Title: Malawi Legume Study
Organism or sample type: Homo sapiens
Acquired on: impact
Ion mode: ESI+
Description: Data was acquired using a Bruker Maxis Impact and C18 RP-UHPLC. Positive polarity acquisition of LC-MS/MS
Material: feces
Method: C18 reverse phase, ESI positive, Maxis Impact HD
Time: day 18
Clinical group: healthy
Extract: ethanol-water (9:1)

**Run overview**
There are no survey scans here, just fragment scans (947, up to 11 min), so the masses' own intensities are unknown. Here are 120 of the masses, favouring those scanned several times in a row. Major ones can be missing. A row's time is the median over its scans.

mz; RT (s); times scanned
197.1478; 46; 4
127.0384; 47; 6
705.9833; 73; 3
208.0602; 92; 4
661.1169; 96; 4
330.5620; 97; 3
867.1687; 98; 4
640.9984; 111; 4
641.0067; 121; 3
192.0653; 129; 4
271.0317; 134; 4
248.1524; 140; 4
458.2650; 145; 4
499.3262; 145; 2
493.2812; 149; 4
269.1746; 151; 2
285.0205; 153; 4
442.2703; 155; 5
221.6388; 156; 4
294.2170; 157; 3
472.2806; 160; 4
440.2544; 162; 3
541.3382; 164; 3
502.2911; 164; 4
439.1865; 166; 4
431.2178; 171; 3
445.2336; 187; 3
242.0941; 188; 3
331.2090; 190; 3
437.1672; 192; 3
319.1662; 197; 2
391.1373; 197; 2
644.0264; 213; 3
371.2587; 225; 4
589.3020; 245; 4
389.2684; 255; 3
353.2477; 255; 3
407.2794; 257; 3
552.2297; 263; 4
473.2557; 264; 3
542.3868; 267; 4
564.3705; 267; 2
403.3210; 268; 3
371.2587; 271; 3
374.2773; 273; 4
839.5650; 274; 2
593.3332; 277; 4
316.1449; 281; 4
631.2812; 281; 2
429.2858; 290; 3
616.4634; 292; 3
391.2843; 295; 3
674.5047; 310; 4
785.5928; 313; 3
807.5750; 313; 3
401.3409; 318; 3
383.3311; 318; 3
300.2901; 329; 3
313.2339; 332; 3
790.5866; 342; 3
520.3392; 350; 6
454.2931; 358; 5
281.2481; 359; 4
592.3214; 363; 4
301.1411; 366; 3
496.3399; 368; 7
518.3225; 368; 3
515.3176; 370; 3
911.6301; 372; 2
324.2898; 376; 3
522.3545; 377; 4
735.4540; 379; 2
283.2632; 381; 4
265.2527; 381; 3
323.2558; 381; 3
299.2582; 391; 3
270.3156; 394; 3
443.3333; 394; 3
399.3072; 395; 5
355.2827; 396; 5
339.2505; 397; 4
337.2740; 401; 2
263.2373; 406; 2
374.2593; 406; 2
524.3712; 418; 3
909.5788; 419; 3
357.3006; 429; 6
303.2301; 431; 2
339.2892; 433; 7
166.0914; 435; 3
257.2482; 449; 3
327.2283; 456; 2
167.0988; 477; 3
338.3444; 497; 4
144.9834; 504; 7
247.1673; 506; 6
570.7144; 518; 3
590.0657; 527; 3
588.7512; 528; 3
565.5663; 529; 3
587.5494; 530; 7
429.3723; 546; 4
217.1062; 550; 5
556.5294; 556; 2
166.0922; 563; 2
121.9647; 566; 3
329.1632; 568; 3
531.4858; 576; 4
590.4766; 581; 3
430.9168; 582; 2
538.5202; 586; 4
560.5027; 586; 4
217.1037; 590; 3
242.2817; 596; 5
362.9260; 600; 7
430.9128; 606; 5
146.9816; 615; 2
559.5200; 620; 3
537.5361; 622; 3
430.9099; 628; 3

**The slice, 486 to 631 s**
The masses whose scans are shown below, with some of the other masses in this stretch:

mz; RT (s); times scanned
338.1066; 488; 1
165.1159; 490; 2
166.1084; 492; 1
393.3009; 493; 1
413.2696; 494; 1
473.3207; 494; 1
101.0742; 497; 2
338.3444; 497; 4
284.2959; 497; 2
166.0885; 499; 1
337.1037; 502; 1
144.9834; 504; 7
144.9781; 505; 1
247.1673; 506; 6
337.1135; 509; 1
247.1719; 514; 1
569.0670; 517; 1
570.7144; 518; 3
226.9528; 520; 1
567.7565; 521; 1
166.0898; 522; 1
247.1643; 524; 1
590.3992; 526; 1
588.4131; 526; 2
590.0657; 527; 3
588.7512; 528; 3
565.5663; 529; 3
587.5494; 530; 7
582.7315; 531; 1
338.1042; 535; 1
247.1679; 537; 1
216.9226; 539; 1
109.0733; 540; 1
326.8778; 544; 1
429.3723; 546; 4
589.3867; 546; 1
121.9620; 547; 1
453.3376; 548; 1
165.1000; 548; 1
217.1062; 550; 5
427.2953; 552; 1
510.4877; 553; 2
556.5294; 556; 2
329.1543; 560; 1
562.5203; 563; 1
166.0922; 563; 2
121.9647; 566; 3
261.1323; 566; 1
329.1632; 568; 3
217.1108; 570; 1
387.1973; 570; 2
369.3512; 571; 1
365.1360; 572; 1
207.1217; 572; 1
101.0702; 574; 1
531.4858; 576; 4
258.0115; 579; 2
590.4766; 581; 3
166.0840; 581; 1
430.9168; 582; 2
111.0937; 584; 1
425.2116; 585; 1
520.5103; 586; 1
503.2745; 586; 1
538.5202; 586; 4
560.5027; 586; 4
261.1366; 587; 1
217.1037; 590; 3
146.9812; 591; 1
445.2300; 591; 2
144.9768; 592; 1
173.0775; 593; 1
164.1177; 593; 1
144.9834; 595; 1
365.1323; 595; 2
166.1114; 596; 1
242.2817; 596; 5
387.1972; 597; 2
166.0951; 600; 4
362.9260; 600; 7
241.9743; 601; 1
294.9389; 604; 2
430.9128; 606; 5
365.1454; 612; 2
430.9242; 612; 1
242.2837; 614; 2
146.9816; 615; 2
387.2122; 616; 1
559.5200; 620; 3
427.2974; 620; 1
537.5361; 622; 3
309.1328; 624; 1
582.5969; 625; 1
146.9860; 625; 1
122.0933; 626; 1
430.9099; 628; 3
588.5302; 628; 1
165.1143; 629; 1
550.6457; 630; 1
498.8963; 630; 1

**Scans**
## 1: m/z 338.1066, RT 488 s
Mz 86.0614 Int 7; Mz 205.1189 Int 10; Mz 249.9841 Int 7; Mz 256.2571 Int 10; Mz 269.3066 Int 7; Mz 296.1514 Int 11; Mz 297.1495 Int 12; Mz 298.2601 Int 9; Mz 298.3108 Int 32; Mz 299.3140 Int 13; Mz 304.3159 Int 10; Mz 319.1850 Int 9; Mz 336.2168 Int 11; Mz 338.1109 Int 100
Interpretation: By mass alone: 86.0614 C4H8NO+.

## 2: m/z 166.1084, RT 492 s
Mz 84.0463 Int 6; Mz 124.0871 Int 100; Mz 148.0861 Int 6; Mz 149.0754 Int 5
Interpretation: No annotation.

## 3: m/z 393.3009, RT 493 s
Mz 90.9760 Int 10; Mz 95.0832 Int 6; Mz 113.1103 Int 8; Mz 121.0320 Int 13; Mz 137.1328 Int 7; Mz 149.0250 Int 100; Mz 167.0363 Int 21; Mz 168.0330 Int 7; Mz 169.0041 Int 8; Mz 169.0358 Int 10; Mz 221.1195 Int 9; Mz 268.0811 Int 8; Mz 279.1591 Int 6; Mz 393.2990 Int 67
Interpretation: Ion formula probably C24H41O4+. Some main peaks are unassigned, so the spectrum may be mixed.

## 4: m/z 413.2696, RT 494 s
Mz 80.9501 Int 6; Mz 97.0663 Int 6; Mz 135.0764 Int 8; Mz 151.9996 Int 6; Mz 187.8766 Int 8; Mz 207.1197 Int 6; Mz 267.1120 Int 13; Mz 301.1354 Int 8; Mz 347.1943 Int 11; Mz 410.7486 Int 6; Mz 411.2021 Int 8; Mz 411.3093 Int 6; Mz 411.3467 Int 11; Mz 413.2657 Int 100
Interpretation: Ion formula probably C24H38NaO4+. A better scan would help confirm this.

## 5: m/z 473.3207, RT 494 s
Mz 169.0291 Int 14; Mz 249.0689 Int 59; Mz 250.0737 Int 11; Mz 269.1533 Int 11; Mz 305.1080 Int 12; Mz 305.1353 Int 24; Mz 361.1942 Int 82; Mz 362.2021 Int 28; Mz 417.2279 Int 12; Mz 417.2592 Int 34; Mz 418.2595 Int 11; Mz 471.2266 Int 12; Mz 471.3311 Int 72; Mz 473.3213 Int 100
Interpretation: Ion formula probably C29H46O3P+. A better scan would help confirm this.

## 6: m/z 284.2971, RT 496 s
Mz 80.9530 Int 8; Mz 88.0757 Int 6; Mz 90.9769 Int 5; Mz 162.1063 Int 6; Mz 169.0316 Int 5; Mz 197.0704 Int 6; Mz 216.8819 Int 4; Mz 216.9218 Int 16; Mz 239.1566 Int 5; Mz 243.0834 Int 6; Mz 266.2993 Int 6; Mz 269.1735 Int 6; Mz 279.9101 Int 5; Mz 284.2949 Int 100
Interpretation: Ion formula probably C18H38NO+. A better scan would help confirm this.

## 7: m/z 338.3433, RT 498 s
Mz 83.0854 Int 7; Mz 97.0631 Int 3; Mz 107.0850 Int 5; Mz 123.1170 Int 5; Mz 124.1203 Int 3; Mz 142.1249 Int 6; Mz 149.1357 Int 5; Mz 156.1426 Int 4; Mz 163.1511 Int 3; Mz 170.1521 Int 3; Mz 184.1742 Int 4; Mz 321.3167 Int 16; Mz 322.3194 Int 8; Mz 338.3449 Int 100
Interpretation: Likely the lipid FA 22:1 amide (C22H43NO, [M+H]+).

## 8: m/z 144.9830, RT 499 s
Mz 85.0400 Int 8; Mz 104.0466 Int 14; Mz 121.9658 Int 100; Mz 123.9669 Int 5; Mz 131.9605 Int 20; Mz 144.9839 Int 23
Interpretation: Ion formula probably C5H2N2NaS+. A better scan would help confirm this. Some main peaks are unassigned, so the spectrum may be mixed.

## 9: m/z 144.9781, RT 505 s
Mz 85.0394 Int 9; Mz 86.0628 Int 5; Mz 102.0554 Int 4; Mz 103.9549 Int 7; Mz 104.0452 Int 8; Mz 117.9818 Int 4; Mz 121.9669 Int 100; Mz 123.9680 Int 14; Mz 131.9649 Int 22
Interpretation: Likely inorganic or metal-containing ion. Estimated probability 0.80.

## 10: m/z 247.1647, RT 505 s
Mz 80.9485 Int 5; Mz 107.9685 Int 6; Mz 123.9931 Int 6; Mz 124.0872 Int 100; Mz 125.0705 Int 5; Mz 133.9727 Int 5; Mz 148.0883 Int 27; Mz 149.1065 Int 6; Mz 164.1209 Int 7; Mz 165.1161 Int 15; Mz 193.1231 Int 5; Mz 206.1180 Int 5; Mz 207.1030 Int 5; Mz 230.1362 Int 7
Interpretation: Ion formula probably C12H19N6+. A better scan would help confirm this. Estimated probability 0.80.
Fragment ions: m/z 149.1065 C9H13N2+ (loss of C3H6N4) | m/z 148.0883 C8H10N3+ (loss of C4H9N3) | m/z 124.0872 C6H10N3+

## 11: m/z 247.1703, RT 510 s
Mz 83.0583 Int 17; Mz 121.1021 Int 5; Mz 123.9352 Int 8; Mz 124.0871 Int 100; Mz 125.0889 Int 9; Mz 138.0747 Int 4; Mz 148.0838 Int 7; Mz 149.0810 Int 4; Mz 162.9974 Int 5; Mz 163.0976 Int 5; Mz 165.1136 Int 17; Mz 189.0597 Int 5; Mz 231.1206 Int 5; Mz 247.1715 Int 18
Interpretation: Ion formula probably C16H23O2+. A better scan would help confirm this. Estimated probability 0.84.
Fragment ions: m/z 247.1715 precursor | m/z 121.1021 C9H13+

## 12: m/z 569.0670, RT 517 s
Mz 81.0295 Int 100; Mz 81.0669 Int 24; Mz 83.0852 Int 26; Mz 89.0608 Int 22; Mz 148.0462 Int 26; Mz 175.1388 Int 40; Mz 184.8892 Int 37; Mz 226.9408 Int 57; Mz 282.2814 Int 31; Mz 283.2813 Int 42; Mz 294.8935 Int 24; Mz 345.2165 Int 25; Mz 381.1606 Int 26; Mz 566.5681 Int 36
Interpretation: By mass alone: 89.0608 C4H9O2+, 83.0852 C6H11+. Commonly read as 89.0608 (polyethylene glycol unit), though other structures fit.

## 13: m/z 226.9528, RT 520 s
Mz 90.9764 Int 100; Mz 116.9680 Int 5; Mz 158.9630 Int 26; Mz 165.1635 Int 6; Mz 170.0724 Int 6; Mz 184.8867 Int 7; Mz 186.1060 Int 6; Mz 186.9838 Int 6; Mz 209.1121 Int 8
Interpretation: Likely salt cluster ion. Estimated probability 0.97.

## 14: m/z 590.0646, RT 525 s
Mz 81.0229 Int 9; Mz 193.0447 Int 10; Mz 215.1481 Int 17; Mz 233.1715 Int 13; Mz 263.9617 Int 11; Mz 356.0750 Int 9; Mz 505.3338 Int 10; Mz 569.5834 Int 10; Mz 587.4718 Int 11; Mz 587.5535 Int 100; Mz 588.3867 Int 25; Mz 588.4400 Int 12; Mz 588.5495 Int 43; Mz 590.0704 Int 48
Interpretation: Likely inorganic or metal-containing ion. A better scan would help confirm this. Estimated probability 0.77.

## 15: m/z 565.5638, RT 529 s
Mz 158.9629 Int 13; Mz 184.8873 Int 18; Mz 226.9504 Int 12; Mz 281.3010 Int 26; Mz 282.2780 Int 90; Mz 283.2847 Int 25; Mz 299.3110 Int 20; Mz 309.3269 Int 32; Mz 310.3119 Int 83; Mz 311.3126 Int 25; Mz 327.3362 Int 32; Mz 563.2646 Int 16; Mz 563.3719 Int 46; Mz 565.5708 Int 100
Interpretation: Ion formula probably C36H73N2O2+. A better scan would help confirm this.

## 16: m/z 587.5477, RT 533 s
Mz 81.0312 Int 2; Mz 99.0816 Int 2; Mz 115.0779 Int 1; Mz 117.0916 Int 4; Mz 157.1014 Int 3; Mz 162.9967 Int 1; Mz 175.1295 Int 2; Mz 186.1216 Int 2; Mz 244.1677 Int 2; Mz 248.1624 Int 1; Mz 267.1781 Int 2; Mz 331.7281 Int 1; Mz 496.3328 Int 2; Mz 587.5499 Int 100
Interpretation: Ion formula C36H72N2NaO2+; adduct and structure open. This ion alone may not settle the call.

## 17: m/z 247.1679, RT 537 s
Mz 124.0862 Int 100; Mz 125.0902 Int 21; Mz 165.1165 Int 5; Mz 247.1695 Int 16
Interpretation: Ion formula probably C12H19N6+. Estimated probability 0.74.
Fragment ions: m/z 247.1695 precursor | m/z 124.0862 C6H10N3+

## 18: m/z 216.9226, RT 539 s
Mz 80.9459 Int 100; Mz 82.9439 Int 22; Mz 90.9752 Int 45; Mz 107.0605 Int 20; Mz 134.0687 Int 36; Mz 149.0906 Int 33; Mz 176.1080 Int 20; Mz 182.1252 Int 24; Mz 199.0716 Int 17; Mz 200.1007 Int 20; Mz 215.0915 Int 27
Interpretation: Reads as salt cluster ion (C2O2ClF3Na3+). A better scan would help confirm this. Estimated probability 0.95.

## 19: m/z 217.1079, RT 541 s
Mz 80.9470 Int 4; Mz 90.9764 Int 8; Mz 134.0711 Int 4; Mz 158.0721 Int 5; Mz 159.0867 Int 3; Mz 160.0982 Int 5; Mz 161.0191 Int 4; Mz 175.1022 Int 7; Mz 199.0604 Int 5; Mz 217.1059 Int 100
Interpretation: Likely inorganic or metal-containing ion. A better scan would help confirm this. Estimated probability 0.75.

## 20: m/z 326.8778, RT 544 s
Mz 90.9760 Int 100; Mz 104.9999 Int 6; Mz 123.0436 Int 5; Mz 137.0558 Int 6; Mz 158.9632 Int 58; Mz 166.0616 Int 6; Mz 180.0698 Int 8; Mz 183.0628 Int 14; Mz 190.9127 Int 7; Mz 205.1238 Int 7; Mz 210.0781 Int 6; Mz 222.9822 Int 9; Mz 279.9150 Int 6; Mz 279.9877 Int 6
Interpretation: Reads as salt cluster ion (C2H4O4Cl2F3Na3K+). A better scan would help confirm this. Estimated probability 0.89.

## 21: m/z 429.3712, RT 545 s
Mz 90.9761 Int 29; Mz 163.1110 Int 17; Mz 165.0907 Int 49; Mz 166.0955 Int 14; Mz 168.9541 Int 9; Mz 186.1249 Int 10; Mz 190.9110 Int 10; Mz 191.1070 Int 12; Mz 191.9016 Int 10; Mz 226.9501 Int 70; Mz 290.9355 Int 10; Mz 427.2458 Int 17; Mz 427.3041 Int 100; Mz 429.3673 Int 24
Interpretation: Ion formula C29H49O2+; adduct and structure open. A better scan would help confirm this. Some main peaks are unassigned, so the spectrum may be mixed.

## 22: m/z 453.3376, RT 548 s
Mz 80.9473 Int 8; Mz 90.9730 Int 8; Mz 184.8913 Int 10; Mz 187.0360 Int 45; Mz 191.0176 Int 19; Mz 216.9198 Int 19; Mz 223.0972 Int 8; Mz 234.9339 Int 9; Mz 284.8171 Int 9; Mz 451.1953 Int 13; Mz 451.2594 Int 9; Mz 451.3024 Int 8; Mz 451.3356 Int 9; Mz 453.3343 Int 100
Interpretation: Ion formula probably C30H45O3+.

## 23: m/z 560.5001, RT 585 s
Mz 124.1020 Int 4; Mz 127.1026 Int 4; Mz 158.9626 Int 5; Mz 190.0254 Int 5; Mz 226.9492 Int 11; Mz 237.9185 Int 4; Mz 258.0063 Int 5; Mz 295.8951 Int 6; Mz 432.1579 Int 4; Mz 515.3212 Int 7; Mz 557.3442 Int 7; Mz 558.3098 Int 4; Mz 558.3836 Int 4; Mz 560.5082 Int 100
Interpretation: Ion formula probably C36H66NO3+. A better scan would help confirm this.

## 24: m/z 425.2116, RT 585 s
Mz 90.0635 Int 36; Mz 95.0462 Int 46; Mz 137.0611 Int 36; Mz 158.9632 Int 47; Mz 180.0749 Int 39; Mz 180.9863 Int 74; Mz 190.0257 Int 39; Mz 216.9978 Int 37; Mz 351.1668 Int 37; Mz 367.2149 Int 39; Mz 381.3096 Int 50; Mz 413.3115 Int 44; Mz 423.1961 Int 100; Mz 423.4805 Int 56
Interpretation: By mass alone: 137.0611 C8H9O2+.

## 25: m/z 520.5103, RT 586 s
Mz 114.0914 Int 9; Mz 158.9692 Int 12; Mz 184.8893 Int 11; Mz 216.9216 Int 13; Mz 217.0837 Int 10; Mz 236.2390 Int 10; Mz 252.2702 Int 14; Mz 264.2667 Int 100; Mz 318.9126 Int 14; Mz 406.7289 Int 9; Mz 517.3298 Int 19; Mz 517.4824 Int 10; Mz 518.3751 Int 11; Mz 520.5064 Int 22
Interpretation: Ion formula probably C34H66NO2+. Estimated probability 0.84.
Fragment ions: m/z 520.5064 precursor | m/z 264.2667 C18H34N+ | m/z 252.2702 C17H34N+ | m/z 236.2390 C16H30N+ | m/z 114.0914 C6H12NO+

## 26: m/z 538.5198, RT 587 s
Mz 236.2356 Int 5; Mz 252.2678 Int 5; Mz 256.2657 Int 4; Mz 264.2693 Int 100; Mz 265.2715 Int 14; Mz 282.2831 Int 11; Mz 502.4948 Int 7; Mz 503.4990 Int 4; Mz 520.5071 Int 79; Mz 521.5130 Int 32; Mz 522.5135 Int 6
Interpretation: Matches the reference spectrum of Cer 18:1;O2/16:0: C34H67NO3, ion [M+H]+. Compound class: ceramide.
Fragment ions: m/z 520.5071 C34H66NO2+ (loss of H2O) | m/z 502.4948 C34H64NO+ (loss of 2 H2O) | m/z 264.2693 C18H34N+ | m/z 256.2657 C16H34NO+ | m/z 252.2678 C17H34N+

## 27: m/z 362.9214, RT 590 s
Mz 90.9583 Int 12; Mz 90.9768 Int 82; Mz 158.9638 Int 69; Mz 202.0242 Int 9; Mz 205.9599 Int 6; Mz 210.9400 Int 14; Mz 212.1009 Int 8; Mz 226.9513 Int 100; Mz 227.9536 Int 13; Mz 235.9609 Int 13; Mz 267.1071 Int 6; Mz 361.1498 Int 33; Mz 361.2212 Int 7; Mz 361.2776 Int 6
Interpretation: Likely inorganic or metal-containing ion. Estimated probability 0.80.

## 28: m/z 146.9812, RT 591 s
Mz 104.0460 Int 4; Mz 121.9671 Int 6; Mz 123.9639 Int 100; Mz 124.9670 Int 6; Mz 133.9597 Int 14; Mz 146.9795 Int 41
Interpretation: Likely inorganic or metal-containing ion. Estimated probability 0.80.

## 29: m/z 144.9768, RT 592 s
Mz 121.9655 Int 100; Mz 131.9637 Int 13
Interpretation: Likely inorganic or metal-containing ion. A better scan would help confirm this. Estimated probability 0.52.

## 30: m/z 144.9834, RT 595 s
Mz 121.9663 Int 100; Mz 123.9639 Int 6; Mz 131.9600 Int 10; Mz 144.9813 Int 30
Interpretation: Ion formula probably C5H2N2NaS+. The call may need more than this one scan. Some main peaks are unassigned, so the spectrum may be mixed.

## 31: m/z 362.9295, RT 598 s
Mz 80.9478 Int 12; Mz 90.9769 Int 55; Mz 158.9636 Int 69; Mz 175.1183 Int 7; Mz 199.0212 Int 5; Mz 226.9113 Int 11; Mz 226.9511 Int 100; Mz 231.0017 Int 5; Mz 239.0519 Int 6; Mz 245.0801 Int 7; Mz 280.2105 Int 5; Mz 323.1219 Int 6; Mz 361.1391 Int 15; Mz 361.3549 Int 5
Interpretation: Likely salt cluster ion. Estimated probability 0.80.

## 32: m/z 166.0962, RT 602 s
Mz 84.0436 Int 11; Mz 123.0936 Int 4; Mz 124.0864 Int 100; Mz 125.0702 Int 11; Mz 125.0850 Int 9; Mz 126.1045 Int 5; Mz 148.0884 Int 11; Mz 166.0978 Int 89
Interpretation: Ion formula probably C8H12N3O+. A better scan would help confirm this. Estimated probability 0.61.
Fragment ions: m/z 166.0978 precursor | m/z 125.0702 C6H9N2O+ (loss of C2H3N) | m/z 124.0864 C6H10N3+ (loss of C2H2O) | m/z 84.0436 C4H6NO+ (loss of C4H6N2)

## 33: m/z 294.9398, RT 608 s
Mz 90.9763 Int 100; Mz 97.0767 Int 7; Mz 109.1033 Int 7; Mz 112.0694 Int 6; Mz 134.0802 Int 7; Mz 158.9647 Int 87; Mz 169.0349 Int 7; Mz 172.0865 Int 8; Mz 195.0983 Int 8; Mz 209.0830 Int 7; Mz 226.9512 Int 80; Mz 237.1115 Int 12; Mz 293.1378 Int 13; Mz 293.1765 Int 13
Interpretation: Likely salt cluster ion. Estimated probability 0.97.

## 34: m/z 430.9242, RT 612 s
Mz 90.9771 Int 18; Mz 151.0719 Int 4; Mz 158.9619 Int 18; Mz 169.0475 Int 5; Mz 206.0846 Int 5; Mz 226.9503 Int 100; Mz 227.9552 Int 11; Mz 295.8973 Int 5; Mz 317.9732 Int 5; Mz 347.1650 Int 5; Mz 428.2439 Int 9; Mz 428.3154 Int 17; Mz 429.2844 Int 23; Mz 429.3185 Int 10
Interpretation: Likely inorganic or metal-containing ion. Estimated probability 0.80.

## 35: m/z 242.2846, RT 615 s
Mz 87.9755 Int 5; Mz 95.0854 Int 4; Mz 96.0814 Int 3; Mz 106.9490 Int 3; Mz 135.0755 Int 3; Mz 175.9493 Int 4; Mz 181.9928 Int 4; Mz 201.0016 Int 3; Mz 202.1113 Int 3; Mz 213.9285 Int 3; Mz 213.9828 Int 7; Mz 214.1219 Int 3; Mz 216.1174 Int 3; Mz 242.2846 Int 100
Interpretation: Ion formula probably C16H36N+.

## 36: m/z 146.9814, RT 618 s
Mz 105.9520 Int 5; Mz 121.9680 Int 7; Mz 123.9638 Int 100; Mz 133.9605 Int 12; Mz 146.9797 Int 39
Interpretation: Likely inorganic or metal-containing ion. Estimated probability 0.80.

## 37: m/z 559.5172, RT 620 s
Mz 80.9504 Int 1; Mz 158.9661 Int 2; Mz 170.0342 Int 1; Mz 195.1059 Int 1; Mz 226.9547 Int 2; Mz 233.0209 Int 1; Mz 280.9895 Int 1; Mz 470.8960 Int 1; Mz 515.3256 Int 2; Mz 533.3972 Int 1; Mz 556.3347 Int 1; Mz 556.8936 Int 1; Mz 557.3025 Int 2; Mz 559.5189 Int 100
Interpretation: Ion formula probably C34H68N2NaO2+. This ion alone may not settle the call.

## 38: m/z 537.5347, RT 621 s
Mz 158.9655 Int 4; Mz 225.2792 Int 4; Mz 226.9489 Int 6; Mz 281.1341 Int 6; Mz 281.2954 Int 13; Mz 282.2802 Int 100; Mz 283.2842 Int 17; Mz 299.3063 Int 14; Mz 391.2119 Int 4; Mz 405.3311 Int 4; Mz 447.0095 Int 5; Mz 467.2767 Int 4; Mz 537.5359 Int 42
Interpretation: Ion C34H69N2O2+, likely [M+H]+ of C34H68N2O2; structure open. Estimated probability 0.71.
Possible structures for C34H68N2O2 [M+H]+ (probability): N-[2-(hexadecanoylamino)ethyl]hexadecanamide, CCCCCCCCCCCCCCCC(=O)NCCNC(=O)CCCCCCCCCCCCCCC 0.39 | 2-hexyl-N-[2-(2-hexyldecanoylamino)ethyl]decanamide, CCCCCCCCC(CCCCCC)C(=O)NCCNC(=O)C(CCCCCC)CCCCCCCC 0.04 | not listed 0.57
Fragment ions: m/z 537.5359 precursor | m/z 299.3063 C18H39N2O+ | m/z 282.2802 C18H36NO+ | m/z 281.2954 C18H37N2+

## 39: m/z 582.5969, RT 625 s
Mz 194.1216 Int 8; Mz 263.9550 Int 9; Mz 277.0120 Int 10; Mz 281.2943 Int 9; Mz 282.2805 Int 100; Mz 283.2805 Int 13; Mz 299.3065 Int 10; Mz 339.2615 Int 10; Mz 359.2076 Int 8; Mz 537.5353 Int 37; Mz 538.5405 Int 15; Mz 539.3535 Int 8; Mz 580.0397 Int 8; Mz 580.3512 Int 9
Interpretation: Tentatively N-[2-(hexadecanoylamino)ethyl]octadecanamide, CCCCCCCCCCCCCCCCCC(=O)NCCNC(=O)CCCCCCCCCCCCCCC or a related isomer (C36H72N2O2, [M+NH4]+). A better scan would help confirm this. Estimated probability 0.68.
Fragment ions: m/z 537.5353 C34H69N2O2+ (loss of C2H7N) | m/z 299.3065 C18H39N2O+ | m/z 282.2805 C18H36NO+ | m/z 281.2943 C18H37N2+

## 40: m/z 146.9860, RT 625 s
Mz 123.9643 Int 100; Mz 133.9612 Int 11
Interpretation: Likely inorganic or metal-containing ion. Estimated probability 0.80.

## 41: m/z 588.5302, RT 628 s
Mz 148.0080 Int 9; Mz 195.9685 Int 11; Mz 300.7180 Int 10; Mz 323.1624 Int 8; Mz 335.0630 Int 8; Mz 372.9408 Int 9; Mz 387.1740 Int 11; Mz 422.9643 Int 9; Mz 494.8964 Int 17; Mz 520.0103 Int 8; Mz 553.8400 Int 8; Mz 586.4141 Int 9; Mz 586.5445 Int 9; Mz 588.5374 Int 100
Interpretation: Ion formula probably C38H70NO3+. A better scan would help confirm this.

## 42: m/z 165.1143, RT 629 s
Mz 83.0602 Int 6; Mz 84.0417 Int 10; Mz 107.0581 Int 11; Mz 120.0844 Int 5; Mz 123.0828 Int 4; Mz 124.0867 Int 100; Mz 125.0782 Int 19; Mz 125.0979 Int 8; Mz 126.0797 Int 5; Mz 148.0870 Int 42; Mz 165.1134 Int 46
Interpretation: Ion formula C8H13N4+; adduct and structure open. A better scan would help confirm this. Estimated probability 0.94.
Fragment ions: m/z 165.1134 precursor | m/z 148.0870 C8H10N3+ (loss of NH3) | m/z 124.0867 C6H10N3+ (loss of C2H3N) | m/z 83.0602 C4H7N2+ (loss of C4H6N2)

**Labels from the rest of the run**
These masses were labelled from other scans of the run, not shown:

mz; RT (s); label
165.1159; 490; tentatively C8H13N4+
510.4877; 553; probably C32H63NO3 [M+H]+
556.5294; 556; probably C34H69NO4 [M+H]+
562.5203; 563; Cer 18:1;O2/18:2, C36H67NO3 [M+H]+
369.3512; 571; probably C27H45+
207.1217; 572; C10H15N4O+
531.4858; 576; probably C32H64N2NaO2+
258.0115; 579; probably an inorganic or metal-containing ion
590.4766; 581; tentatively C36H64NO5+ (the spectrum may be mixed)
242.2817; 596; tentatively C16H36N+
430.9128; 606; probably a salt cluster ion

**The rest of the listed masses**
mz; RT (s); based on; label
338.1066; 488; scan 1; no label
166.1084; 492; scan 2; no label
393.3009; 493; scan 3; tentatively C24H41O4+ (the spectrum may be mixed)
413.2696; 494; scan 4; tentatively C24H38NaO4+
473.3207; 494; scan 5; tentatively C29H46O3P+
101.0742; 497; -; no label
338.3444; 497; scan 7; likely FA 22:1 amide, C22H43NO [M+H]+, usually a lab contaminant
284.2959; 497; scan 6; tentatively C18H38NO+
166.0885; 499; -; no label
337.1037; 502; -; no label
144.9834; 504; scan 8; tentatively C5H2N2NaS+ (the spectrum may be mixed)
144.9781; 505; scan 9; probably an inorganic or metal-containing ion
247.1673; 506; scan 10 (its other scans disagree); tentatively C12H19N6+
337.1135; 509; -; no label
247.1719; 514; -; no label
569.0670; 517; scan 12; no label
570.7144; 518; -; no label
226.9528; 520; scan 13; probably a salt cluster ion
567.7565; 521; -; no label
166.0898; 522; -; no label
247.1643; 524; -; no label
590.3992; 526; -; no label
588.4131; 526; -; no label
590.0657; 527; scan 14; probably an inorganic or metal-containing ion
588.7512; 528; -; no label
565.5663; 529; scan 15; tentatively C36H73N2O2+
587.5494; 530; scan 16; probably C36H72N2NaO2+
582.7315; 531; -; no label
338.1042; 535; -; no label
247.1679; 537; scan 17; tentatively C12H19N6+
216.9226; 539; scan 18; probably a salt cluster ion
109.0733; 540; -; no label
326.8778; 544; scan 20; probably a salt cluster ion
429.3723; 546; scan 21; probably C29H49O2+ (the spectrum may be mixed)
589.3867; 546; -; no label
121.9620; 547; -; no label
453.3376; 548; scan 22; tentatively C30H45O3+
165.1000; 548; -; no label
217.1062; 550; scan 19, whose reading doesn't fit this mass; no label
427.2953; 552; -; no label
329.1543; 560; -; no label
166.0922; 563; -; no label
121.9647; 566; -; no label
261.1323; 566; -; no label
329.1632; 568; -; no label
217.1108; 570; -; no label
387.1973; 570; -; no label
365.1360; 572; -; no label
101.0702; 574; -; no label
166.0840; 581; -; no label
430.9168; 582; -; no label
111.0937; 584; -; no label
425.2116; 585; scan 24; no label
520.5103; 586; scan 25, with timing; probably [M+H-H2O]+ of the molecule that gives 538.5202 (putatively Cer 18:1;O2/16:0)
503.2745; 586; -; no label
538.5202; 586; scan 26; putatively Cer 18:1;O2/16:0, C34H67NO3 [M+H]+
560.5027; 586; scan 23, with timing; tentatively C36H66NO3+, though it may just be [M+Na]+ of the molecule that gives 538.5202 (putatively Cer 18:1;O2/16:0)
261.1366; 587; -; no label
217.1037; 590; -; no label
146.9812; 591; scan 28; probably an inorganic or metal-containing ion
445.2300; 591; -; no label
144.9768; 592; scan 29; probably an inorganic or metal-containing ion
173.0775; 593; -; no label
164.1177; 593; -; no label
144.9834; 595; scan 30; tentatively C5H2N2NaS+ (the spectrum may be mixed)
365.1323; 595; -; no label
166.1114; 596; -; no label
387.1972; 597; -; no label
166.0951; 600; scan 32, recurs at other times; tentatively C8H12N3O+ (perhaps background, or a peak's tail)
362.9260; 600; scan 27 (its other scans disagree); probably an inorganic or metal-containing ion
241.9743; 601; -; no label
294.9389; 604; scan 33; probably a salt cluster ion
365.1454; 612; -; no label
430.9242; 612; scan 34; probably an inorganic or metal-containing ion
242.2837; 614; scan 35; tentatively C16H36N+
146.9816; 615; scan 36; probably an inorganic or metal-containing ion
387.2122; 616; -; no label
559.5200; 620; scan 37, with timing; probably [M+Na]+ of the molecule that gives 537.5361 (C34H68N2O2)
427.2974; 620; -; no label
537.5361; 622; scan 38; probably C34H68N2O2 [M+H]+
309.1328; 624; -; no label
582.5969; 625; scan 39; tentatively N-[2-(hexadecanoylamino)ethyl]octadecanamide or an isomer, C36H72N2O2 [M+NH4]+, usually a lab contaminant
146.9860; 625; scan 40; probably an inorganic or metal-containing ion
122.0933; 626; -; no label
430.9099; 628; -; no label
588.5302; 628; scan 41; tentatively C38H70NO3+
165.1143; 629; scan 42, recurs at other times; probably C8H13N4+ (perhaps background, or a peak's tail)
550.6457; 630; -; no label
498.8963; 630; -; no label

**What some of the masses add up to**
- At 586 s, 2 masses probably come from one molecule, putatively Cer 18:1;O2/16:0 (C34H67NO3): 538.5202 [M+H]+ and 520.5103 [M+H-H2O]+.
- At 622 s, 2 masses probably come from one molecule, C34H68N2O2: 537.5361 [M+H]+ and 559.5200 [M+Na]+.